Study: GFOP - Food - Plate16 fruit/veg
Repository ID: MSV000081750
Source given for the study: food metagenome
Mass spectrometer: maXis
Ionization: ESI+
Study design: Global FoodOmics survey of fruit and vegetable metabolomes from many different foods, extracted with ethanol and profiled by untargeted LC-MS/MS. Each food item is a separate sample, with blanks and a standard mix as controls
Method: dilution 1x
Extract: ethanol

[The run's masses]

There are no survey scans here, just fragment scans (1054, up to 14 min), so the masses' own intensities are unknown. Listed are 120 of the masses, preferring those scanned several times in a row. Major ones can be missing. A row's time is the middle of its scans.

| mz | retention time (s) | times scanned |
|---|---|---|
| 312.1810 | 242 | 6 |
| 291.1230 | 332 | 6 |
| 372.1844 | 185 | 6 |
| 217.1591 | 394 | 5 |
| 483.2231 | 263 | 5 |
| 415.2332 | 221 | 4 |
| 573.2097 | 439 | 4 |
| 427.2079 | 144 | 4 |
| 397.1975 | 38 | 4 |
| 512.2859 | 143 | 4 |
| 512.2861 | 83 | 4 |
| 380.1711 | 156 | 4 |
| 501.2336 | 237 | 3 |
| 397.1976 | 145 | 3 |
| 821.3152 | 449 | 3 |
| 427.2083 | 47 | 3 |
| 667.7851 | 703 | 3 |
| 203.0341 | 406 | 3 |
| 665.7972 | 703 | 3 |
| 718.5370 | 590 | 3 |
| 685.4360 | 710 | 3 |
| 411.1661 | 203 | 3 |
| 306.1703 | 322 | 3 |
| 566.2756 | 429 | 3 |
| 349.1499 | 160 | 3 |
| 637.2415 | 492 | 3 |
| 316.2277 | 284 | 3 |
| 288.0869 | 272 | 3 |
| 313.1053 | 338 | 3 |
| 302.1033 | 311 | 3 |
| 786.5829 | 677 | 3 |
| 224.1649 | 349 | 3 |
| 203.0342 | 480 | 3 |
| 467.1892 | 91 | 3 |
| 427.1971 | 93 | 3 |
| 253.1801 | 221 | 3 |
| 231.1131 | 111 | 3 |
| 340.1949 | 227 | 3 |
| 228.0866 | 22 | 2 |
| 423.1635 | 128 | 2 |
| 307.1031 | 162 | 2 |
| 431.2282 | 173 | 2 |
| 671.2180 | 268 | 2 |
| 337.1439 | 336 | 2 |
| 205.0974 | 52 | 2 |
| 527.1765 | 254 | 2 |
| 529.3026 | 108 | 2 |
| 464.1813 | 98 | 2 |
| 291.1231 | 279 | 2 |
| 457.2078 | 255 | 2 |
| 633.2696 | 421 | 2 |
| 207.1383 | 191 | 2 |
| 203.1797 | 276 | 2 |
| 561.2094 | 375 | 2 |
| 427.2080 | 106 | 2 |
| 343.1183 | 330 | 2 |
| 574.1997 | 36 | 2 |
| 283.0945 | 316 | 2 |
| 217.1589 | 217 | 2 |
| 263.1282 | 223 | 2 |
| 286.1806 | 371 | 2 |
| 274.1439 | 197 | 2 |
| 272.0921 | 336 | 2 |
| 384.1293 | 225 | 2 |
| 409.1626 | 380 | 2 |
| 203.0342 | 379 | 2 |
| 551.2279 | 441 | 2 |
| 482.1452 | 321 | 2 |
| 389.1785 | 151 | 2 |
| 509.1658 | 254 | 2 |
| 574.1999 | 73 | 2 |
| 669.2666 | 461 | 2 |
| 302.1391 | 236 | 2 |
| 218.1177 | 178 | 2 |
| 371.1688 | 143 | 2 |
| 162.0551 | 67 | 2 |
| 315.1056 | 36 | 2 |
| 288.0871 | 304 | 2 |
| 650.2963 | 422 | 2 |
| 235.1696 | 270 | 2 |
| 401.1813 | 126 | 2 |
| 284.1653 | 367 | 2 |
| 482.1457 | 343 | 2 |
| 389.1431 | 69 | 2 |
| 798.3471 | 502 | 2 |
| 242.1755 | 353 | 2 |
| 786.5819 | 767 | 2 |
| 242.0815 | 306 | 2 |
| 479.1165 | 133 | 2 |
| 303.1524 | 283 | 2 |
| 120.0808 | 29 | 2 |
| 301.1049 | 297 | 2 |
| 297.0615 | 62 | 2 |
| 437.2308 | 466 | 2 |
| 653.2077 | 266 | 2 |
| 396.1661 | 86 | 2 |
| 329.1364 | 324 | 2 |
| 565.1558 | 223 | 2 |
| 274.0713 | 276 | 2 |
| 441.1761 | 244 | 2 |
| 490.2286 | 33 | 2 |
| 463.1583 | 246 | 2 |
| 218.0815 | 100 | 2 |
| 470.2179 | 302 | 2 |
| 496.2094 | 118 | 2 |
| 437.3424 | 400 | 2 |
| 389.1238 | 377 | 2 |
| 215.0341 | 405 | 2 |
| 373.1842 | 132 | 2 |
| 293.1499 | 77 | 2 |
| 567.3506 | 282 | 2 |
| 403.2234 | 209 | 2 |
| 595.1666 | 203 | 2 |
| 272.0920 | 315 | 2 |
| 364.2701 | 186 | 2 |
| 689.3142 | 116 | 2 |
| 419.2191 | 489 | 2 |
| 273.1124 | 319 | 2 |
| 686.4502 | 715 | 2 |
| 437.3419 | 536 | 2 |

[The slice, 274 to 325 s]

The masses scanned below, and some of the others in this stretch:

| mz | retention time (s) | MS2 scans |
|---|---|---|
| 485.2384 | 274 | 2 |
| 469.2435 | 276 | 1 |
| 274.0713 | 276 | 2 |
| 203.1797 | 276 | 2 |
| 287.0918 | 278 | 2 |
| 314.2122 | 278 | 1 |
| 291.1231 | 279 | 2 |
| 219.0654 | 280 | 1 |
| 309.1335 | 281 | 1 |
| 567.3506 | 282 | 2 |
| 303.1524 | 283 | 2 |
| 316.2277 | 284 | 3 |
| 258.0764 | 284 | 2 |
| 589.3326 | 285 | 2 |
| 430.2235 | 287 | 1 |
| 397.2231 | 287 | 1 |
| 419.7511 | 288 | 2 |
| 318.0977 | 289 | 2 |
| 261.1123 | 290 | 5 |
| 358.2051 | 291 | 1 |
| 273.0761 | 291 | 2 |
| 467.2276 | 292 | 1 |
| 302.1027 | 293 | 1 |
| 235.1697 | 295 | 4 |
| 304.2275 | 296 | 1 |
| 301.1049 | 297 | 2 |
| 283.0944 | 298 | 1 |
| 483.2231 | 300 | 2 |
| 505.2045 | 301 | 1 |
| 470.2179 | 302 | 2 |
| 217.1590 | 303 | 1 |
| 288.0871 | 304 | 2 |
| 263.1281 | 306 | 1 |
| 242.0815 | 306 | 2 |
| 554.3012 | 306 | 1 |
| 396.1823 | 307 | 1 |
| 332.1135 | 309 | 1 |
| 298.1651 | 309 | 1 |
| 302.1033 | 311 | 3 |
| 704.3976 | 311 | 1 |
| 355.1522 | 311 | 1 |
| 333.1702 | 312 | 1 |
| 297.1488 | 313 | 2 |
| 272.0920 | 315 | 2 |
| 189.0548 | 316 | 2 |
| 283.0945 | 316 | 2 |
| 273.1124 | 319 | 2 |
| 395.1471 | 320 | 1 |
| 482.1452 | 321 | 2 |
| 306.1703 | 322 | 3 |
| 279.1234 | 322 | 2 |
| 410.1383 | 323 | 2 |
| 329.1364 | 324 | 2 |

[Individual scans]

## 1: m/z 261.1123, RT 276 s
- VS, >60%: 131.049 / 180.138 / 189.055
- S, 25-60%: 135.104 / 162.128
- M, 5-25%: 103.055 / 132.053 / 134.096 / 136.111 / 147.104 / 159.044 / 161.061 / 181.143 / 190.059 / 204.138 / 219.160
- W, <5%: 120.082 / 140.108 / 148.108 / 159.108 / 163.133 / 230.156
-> Composition C15H17O4+; not identified further. A better scan would help confirm this. Some main peaks are unassigned, so the spectrum may be mixed.

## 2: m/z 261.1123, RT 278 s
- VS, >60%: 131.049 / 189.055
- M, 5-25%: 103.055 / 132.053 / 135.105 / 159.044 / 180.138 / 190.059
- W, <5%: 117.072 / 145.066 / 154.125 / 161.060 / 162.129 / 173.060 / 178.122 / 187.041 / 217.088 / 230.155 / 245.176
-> C15H17O4+; most likely C15H16O4 as [M+H]+. No structure assigned. Confidence 0.71.
Assigned peaks: 103.055 = C8H7+ | 131.049 = C9H7O+ | 159.044 = C10H7O2+ | 173.060 = C11H9O2+ | 189.055 = C11H9O3+
Ranked candidates: Meranzin, COc1ccc2ccc(=O)oc2c1CC(O)C(C)(C)O as [M+H-H2O]+ (0.13) | Isomeranzin, COc1ccc2ccc(=O)oc2c1CC(=O)C(C)C as [M+H]+ (0.09) | Meranzin, COc1ccc2ccc(=O)oc2c1CC1OC1(C)C as [M+H]+ (0.08) | none of these (0.70)

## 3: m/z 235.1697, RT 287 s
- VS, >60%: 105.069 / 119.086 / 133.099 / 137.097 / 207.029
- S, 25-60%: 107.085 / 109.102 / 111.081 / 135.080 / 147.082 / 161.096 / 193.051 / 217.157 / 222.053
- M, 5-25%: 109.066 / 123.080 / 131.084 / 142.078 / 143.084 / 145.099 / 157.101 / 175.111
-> Composition C15H23O2+; not identified further.

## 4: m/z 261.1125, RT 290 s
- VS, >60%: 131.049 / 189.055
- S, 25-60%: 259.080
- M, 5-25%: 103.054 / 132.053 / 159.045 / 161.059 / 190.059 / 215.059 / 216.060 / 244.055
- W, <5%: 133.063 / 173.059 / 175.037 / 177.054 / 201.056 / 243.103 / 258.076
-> Tentatively Meranzin, COc1ccc2ccc(=O)oc2c1CC(O)C(C)(C)O (C15H18O5, [M+H-H2O]+). This ion alone may not settle the call. Confidence 0.51.
Assigned peaks: 103.054 = C8H7+ | 131.049 = C9H7O+ | 159.045 = C10H7O2+ | 161.059 = C10H9O2+ | 189.055 = C11H9O3+

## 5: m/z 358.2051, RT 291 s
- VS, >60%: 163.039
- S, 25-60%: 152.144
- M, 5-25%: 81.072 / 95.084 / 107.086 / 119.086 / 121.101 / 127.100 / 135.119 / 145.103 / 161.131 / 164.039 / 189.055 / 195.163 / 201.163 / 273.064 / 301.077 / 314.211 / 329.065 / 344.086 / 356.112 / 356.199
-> Best ion formula, uncertain: C18H32NO4S+. Confidence 0.61.
Assigned peaks: 107.086 = C8H11+ | 119.086 = C9H11+ | 121.101 = C9H13+ | 152.144 = C10H18N+ | 163.039 = C9H7O3+ | 189.055 = C11H9O3+ | 201.163 = C15H21+

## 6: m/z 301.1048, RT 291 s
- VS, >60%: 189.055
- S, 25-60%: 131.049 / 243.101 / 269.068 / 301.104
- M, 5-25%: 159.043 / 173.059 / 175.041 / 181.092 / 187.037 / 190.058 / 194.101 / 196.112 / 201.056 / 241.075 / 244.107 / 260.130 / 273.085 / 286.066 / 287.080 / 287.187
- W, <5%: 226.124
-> Tentatively Meranzin, COc1ccc2ccc(=O)oc2c1CC(O)C(C)(C)O (C15H18O5, [M+Na]+). Confidence 0.62.
Assigned peaks: 131.049 = C9H7O+ | 173.059 = C11H9O2+ | 187.037 = C9H8NaO3+ | 189.055 = C11H9O3+ | 243.101 = C15H15O3+ | 301.104 = C15H18NaO5+ precursor
Ranked candidates for C15H18O5 [M+Na]+: Meranzin, COc1ccc2ccc(=O)oc2c1CC(O)C(C)(C)O (0.62) | none of these (0.38)

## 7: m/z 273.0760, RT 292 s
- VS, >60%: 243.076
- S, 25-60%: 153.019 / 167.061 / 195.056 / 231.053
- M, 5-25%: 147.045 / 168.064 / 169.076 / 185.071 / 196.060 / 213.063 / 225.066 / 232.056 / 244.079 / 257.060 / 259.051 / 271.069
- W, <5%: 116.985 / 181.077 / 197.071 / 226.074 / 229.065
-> Composition C15H13O5+; not identified further. Some main peaks are unassigned, so the spectrum may be mixed.

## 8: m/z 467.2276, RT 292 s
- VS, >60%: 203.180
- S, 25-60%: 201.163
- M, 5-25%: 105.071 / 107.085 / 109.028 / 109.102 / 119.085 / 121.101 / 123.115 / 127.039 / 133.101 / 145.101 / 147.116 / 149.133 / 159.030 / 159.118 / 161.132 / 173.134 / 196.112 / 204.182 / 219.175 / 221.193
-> Best ion formula, uncertain: C24H35O9+. A better scan would help confirm this. Confidence 0.77.
Assigned peaks: 105.071 = C8H9+ | 107.085 = C8H11+ | 109.028 = C6H5O2+ | 119.085 = C9H11+ | 121.101 = C9H13+ | 127.039 = C6H7O3+ | 133.101 = C10H13+ | 145.101 = C11H13+ | 147.116 = C11H15+ | 149.133 = C11H17+ | 159.030 = C6H7O5+ | 161.132 = C12H17+ | 201.163 = C15H21+ | 203.180 = C15H23+ | 219.175 = C15H23O+

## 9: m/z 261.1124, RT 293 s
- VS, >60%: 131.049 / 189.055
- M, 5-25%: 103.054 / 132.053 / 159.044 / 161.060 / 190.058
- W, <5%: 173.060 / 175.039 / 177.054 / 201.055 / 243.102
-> C15H17O4+; most likely C15H16O4 as [M+H]+. No structure assigned. Confidence 0.74.
Assigned peaks: 103.054 = C8H7+ | 131.049 = C9H7O+ | 159.044 = C10H7O2+ | 161.060 = C10H9O2+ | 189.055 = C11H9O3+
Ranked candidates: Meranzin, COc1ccc2ccc(=O)oc2c1CC(O)C(C)(C)O as [M+H-H2O]+ (0.13) | Isomeranzin, COc1ccc2ccc(=O)oc2c1CC(=O)C(C)C as [M+H]+ (0.09) | Meranzin, COc1ccc2ccc(=O)oc2c1CC1OC1(C)C as [M+H]+ (0.08) | none of these (0.70)

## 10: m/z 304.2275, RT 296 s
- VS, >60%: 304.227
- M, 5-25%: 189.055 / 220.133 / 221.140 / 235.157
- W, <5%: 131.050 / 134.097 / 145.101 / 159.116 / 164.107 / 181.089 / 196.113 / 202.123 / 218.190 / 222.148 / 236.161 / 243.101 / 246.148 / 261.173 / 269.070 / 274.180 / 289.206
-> Best ion formula, uncertain: C19H30NO2+. Confidence 0.69.
Assigned peaks: 134.097 = C9H12N+ | 145.101 = C11H13+ | 159.116 = C12H15+ | 164.107 = C10H14NO+ | 202.123 = C13H16NO+ | 218.190 = C15H24N+ | 220.133 = C13H18NO2+ | 222.148 = C13H20NO2+ | 235.157 = C14H21NO2+• | 246.148 = C15H20NO2+ | 261.173 = C16H23NO2+• | 274.180 = C17H24NO2+ | 304.227 = C19H30NO2+ precursor

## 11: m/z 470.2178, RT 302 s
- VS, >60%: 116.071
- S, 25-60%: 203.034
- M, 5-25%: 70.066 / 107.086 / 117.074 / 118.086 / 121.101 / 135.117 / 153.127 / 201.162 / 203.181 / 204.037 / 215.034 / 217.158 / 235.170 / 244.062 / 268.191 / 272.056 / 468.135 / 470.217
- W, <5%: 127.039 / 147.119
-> Best ion formula, uncertain: C26H32NO7+. Confidence 0.74.
Assigned peaks: 70.066 = C4H8N+ | 107.086 = C8H11+ | 116.071 = C5H10NO2+ | 118.086 = C5H12NO2+ | 121.101 = C9H13+ | 127.039 = C6H7O3+ | 135.117 = C10H15+ | 153.127 = C10H17O+ | 203.034 = C11H7O4+ | 215.034 = C12H7O4+ | 217.158 = C15H21O+ | 268.191 = C15H26NO3+ | 272.056 = C14H10NO5+ | 470.217 = C26H32NO7+ precursor

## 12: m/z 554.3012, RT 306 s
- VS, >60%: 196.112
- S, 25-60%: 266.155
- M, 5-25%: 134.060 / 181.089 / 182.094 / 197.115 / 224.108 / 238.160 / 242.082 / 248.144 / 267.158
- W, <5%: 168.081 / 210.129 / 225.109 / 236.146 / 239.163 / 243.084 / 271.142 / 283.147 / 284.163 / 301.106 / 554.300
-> C34H40N3O4+; most likely C34H40N3O4 as [M]+. No structure assigned. Confidence 0.74.
Assigned peaks: 134.060 = C8H8NO+ | 181.089 = C13H11N+• | 196.112 = C14H14N+ | 224.108 = C15H14NO+ | 248.144 = C18H18N+ | 266.155 = C18H20NO+ | 554.300 = C34H40N3O4+ precursor
Ranked candidates for C34H40N3O4 [M]+: C[N+]1=C(C=CC=C2N(CCCCCC(=O)ON3C(=O)CCC3=O)c3ccccc3C2(C)C)C(C)(C)c2ccccc21 (0.43) | none of these (0.57)

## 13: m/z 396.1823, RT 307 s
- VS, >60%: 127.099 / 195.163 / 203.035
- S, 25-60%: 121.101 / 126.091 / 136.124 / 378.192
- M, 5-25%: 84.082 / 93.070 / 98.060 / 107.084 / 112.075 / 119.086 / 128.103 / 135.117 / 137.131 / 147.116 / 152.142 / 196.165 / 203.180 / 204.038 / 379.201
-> Low-mass fragments fit 135.117 C10H15+, 121.101 C9H13+, 119.086 C9H11+, 93.070 C7H9+. Formula: undetermined. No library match.

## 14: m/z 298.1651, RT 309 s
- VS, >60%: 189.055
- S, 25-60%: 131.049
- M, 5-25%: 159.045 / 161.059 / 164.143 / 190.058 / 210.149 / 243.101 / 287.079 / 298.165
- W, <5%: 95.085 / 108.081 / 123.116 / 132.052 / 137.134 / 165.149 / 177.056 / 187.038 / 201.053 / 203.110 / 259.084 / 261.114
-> Low-mass fragments fit 164.143 C11H18N+. Candidate ion formulas, none certain: C15H24NO5+ 0.23. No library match.

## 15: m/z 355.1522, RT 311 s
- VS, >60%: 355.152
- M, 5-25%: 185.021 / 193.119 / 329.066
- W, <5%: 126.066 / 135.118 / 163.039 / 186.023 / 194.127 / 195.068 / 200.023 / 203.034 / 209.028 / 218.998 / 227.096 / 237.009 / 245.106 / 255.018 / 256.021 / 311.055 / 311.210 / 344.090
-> Tentatively Marmin, CC(=CCOc1ccc2ccc(=O)oc2c1)CCC(O)C(C)(C)O (C19H24O5, [M+Na]+). Confidence 0.65. Class: Coumarins and derivatives.
Assigned peaks: 163.039 = C9H7O3+ | 185.021 = C9H6NaO3+ | 193.119 = C10H18NaO2+ | 203.034 = C11H7O4+ | 355.152 = C19H24NaO5+ precursor
Ranked candidates for C19H24O5 [M+Na]+: Marmin, CC(=CCOc1ccc2ccc(=O)oc2c1)CCC(O)C(C)(C)O (0.65) | none of these (0.35)

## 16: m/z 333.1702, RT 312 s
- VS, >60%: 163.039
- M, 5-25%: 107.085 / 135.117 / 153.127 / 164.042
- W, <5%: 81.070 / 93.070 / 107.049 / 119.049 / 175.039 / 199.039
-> [M+H]+ of C19H24O5; a weak lead is Marmin, CC(=CCOc1ccc2ccc(=O)oc2c1)CCC(O)C(C)(C)O or something close to it. Confidence 0.51.
Assigned peaks: 107.085 = C8H11+ | 135.117 = C10H15+ | 153.127 = C10H17O+ | 163.039 = C9H7O3+ | 175.039 = C10H7O3+
Ranked candidates for C19H24O5 [M+H]+: Marmin, CC(=CCOc1ccc2ccc(=O)oc2c1)CCC(O)C(C)(C)O (0.49) | none of these (0.51)

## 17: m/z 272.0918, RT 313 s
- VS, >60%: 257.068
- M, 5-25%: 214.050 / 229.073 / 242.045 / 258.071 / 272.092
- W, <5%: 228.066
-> C15H14NO4+; most likely C15H13NO4 as [M+H]+. No structure assigned. Confidence 1.00.
Assigned peaks: 214.050 = C12H8NO3+ | 242.045 = C13H8NO4+ | 257.068 = C14H11NO4+• | 272.092 = C15H14NO4+ precursor

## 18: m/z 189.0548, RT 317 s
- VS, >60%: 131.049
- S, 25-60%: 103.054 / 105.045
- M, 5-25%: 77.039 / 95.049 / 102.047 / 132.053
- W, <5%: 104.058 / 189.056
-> Composition C11H9O3+; not identified further. Confidence 0.99.
Assigned peaks: 77.039 = C6H5+ | 103.054 = C8H7+ | 131.049 = C9H7O+ | 189.056 = C11H9O3+ precursor

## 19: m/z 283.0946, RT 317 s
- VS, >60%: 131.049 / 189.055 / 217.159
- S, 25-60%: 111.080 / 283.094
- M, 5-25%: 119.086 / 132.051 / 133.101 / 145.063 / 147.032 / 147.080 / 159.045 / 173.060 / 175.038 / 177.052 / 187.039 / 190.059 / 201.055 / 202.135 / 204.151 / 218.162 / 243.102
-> C15H16NaO4+; most likely C15H16O4 as [M+Na]+. No structure assigned. Confidence 0.98.
Assigned peaks: 111.080 = C7H11O+ | 119.086 = C9H11+ | 131.049 = C9H7O+ | 133.101 = C10H13+ | 145.063 = C8H10NaO+ | 147.080 = C10H11O+ | 159.045 = C10H7O2+ | 173.060 = C11H9O2+ | 175.038 = C10H7O3+ | 177.052 = C8H10NaO3+ | 187.039 = C11H7O3+ | 189.055 = C11H9O3+ | 201.055 = C12H9O3+ | 243.102 = C15H15O3+ | 283.094 = C15H16NaO4+ precursor
Ranked candidates for C15H16O4 [M+Na]+: Auraptenol, C=C(C)C(O)Cc1c(OC)ccc2ccc(=O)oc12 (0.09) | Meranzin, COc1ccc2ccc(=O)oc2c1CC1OC1(C)C (0.09) | none of these (0.82)

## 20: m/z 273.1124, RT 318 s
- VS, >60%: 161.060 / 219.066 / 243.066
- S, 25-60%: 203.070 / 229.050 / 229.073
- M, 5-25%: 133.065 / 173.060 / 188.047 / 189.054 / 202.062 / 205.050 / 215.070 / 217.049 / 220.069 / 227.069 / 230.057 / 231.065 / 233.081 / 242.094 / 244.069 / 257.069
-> Composition C16H17O4+; not identified further. Confidence 1.00.
Assigned peaks: 133.065 = C9H9O+ | 161.060 = C10H9O2+ | 173.060 = C11H9O2+ | 189.054 = C11H9O3+ | 203.070 = C12H11O3+ | 205.050 = C11H9O4+ | 215.070 = C13H11O3+ | 217.049 = C12H9O4+ | 219.066 = C12H11O4+ | 227.069 = C14H11O3+ | 229.050 = C13H9O4+ | 230.057 = C13H10O4+• | 231.065 = C13H11O4+ | 233.081 = C13H13O4+ | 242.094 = C15H14O3+• | 243.066 = C14H11O4+

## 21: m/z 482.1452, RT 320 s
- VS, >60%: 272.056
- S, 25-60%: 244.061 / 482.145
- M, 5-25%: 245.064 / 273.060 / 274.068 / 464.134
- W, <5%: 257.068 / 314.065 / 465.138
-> Composition C25H24NO9+; not identified further. Confidence 0.98.
Assigned peaks: 244.061 = C13H10NO4+ | 272.056 = C14H10NO5+ | 464.134 = C25H22NO8+ | 482.145 = C25H24NO9+ precursor

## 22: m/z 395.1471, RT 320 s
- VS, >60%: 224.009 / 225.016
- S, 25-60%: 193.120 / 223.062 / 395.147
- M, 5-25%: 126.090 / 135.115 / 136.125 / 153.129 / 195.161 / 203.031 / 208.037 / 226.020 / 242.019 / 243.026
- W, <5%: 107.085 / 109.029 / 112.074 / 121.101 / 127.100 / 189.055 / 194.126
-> C21H24NaO6+; most likely C21H24O6 as [M+Na]+. No structure assigned. Confidence 0.97. Class: Coumarins and derivatives.
Assigned peaks: 107.085 = C8H11+ | 109.029 = C6H5O2+ | 121.101 = C9H13+ | 189.055 = C11H9O3+ | 193.120 = C10H18NaO2+ | 203.031 = C9H8NaO4+ | 208.037 = C10H8O5+• | 225.016 = C11H6NaO4+ | 242.019 = C11H7NaO5+• | 243.026 = C11H8NaO5+ | 395.147 = C21H24NaO6+ precursor
Ranked candidates for C21H24O6 [M+Na]+: CC(=CCOc1c2occc2cc2ccc(=O)oc12)CCC(O)C(C)(C)O (0.45) | 6',7'-Dihydroxybergamottin, CC(=CCOc1c2ccoc2cc2oc(=O)ccc12)CCC(O)C(C)(C)O (0.20) | CC(=CCOc1c2occc2cc2ccc(=O)oc12)CC(O)CC(C)(C)O (0.03) | none of these (0.32)

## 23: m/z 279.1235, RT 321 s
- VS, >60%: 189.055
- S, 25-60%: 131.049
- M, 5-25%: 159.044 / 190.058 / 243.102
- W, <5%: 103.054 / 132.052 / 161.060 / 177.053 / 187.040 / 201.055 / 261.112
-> Level 2: Meranzin | C15H18O5 | [M+H]+ | COc1ccc2ccc(=O)oc2c1CC(O)C(C)(C)O.
Assigned peaks: 131.049 = C9H7O+ | 159.044 = C10H7O2+ | 161.060 = C10H9O2+ | 189.055 = C11H9O3+ | 201.055 = C12H9O3+ | 243.102 = C15H15O3+

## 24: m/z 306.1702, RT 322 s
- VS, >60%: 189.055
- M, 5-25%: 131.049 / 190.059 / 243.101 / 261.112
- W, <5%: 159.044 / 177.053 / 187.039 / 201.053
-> Composition C17H24NO4+; not identified further. Confidence 1.00.
Assigned peaks: 131.049 = C9H7O+ | 189.055 = C11H9O3+ | 243.101 = C15H15O3+ | 261.112 = C15H17O4+

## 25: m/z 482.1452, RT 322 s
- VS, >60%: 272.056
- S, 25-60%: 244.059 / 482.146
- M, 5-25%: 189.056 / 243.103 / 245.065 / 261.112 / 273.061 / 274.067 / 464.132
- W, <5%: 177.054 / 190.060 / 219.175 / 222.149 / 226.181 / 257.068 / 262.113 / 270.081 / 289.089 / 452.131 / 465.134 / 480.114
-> C25H24NO9+; most likely C25H23NO9 as [M+H]+. No structure assigned. Confidence 0.93.
Assigned peaks: 243.103 = C15H15O3+ | 261.112 = C15H17O4+ | 272.056 = C14H10NO5+ | 482.146 = C25H24NO9+ precursor

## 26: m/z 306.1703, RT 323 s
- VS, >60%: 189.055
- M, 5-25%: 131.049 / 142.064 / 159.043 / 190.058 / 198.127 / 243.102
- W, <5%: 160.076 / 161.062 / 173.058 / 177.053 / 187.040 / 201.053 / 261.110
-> Composition C17H24NO4+; not identified further. Confidence 1.00. Class: Coumarins and derivatives.
Assigned peaks: 131.049 = C9H7O+ | 159.043 = C10H7O2+ | 189.055 = C11H9O3+ | 198.127 = C14H16N+ | 243.102 = C15H15O3+

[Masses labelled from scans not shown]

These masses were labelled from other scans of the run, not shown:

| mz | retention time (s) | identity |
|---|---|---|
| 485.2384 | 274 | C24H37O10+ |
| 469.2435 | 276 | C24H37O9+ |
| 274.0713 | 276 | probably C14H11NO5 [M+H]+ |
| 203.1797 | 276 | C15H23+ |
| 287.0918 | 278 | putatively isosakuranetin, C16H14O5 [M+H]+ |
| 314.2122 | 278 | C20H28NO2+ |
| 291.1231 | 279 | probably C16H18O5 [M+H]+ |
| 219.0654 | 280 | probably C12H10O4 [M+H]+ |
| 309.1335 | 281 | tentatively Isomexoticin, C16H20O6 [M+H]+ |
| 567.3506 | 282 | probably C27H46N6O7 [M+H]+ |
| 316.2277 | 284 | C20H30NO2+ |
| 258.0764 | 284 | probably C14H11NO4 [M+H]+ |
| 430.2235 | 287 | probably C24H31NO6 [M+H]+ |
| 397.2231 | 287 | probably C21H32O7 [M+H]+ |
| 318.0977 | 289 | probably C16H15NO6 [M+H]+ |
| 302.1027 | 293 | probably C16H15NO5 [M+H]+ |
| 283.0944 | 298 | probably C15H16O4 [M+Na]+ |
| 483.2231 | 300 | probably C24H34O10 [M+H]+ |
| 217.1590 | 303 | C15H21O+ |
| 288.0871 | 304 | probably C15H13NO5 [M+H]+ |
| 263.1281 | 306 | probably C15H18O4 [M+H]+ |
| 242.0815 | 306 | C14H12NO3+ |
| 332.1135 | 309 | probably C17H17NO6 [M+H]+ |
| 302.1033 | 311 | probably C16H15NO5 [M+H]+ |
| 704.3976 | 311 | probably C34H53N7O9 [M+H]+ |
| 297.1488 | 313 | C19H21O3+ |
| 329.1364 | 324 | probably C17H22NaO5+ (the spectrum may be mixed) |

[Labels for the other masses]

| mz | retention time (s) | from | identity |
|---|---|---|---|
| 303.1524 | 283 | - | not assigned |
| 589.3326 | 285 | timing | probably [M+Na]+ of the molecule that gives 567.3506 (C27H46N6O7) |
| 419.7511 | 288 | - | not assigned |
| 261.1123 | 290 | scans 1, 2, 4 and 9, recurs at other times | tentatively Meranzin, C15H18O5 [M+H-H2O]+ (perhaps background, or a peak's tail) |
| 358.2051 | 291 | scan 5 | tentatively C18H32NO4S+ |
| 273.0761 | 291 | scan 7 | probably C15H13O5+ (the spectrum may be mixed) |
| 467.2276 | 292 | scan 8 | tentatively C24H35O9+ |
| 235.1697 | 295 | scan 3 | probably C15H23O2+ |
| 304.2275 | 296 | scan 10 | tentatively C19H30NO2+ |
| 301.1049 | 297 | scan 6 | tentatively Meranzin, C15H18O5 [M+Na]+ |
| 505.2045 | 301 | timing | probably [M+Na]+ of the molecule that gives 483.2231 (C24H34O10) |
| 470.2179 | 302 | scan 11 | tentatively C26H32NO7+ |
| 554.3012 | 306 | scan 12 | probably C34H40N3O4 [M]+ |
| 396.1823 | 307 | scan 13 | not assigned |
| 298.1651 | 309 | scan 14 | not assigned |
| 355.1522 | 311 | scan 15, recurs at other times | tentatively Marmin, C19H24O5 [M+Na]+ (perhaps background, or a peak's tail) |
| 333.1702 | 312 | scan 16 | tentatively Marmin or an isomer, C19H24O5 [M+H]+ |
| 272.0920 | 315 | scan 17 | probably C15H13NO4 [M+H]+ |
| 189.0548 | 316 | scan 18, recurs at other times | C11H9O3+ (perhaps background, or a peak's tail) |
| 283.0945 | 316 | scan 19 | probably C15H16O4 [M+Na]+ |
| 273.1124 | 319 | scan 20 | C16H17O4+ |
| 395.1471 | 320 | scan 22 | probably C21H24O6 [M+Na]+ |
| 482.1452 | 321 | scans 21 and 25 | probably C25H23NO9 [M+H]+ |
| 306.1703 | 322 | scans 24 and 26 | C17H24NO4+ |
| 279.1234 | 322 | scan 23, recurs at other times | putatively Meranzin, C15H18O5 [M+H]+ (perhaps background, or a peak's tail) |
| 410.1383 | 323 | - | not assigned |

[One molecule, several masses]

- At 282 s, 2 masses probably come from one molecule, C27H46N6O7: 567.3506 [M+H]+ and 589.3326 [M+Na]+.
- At 300 s, 2 masses probably come from one molecule, C24H34O10: 483.2231 [M+H]+ and 505.2045 [M+Na]+.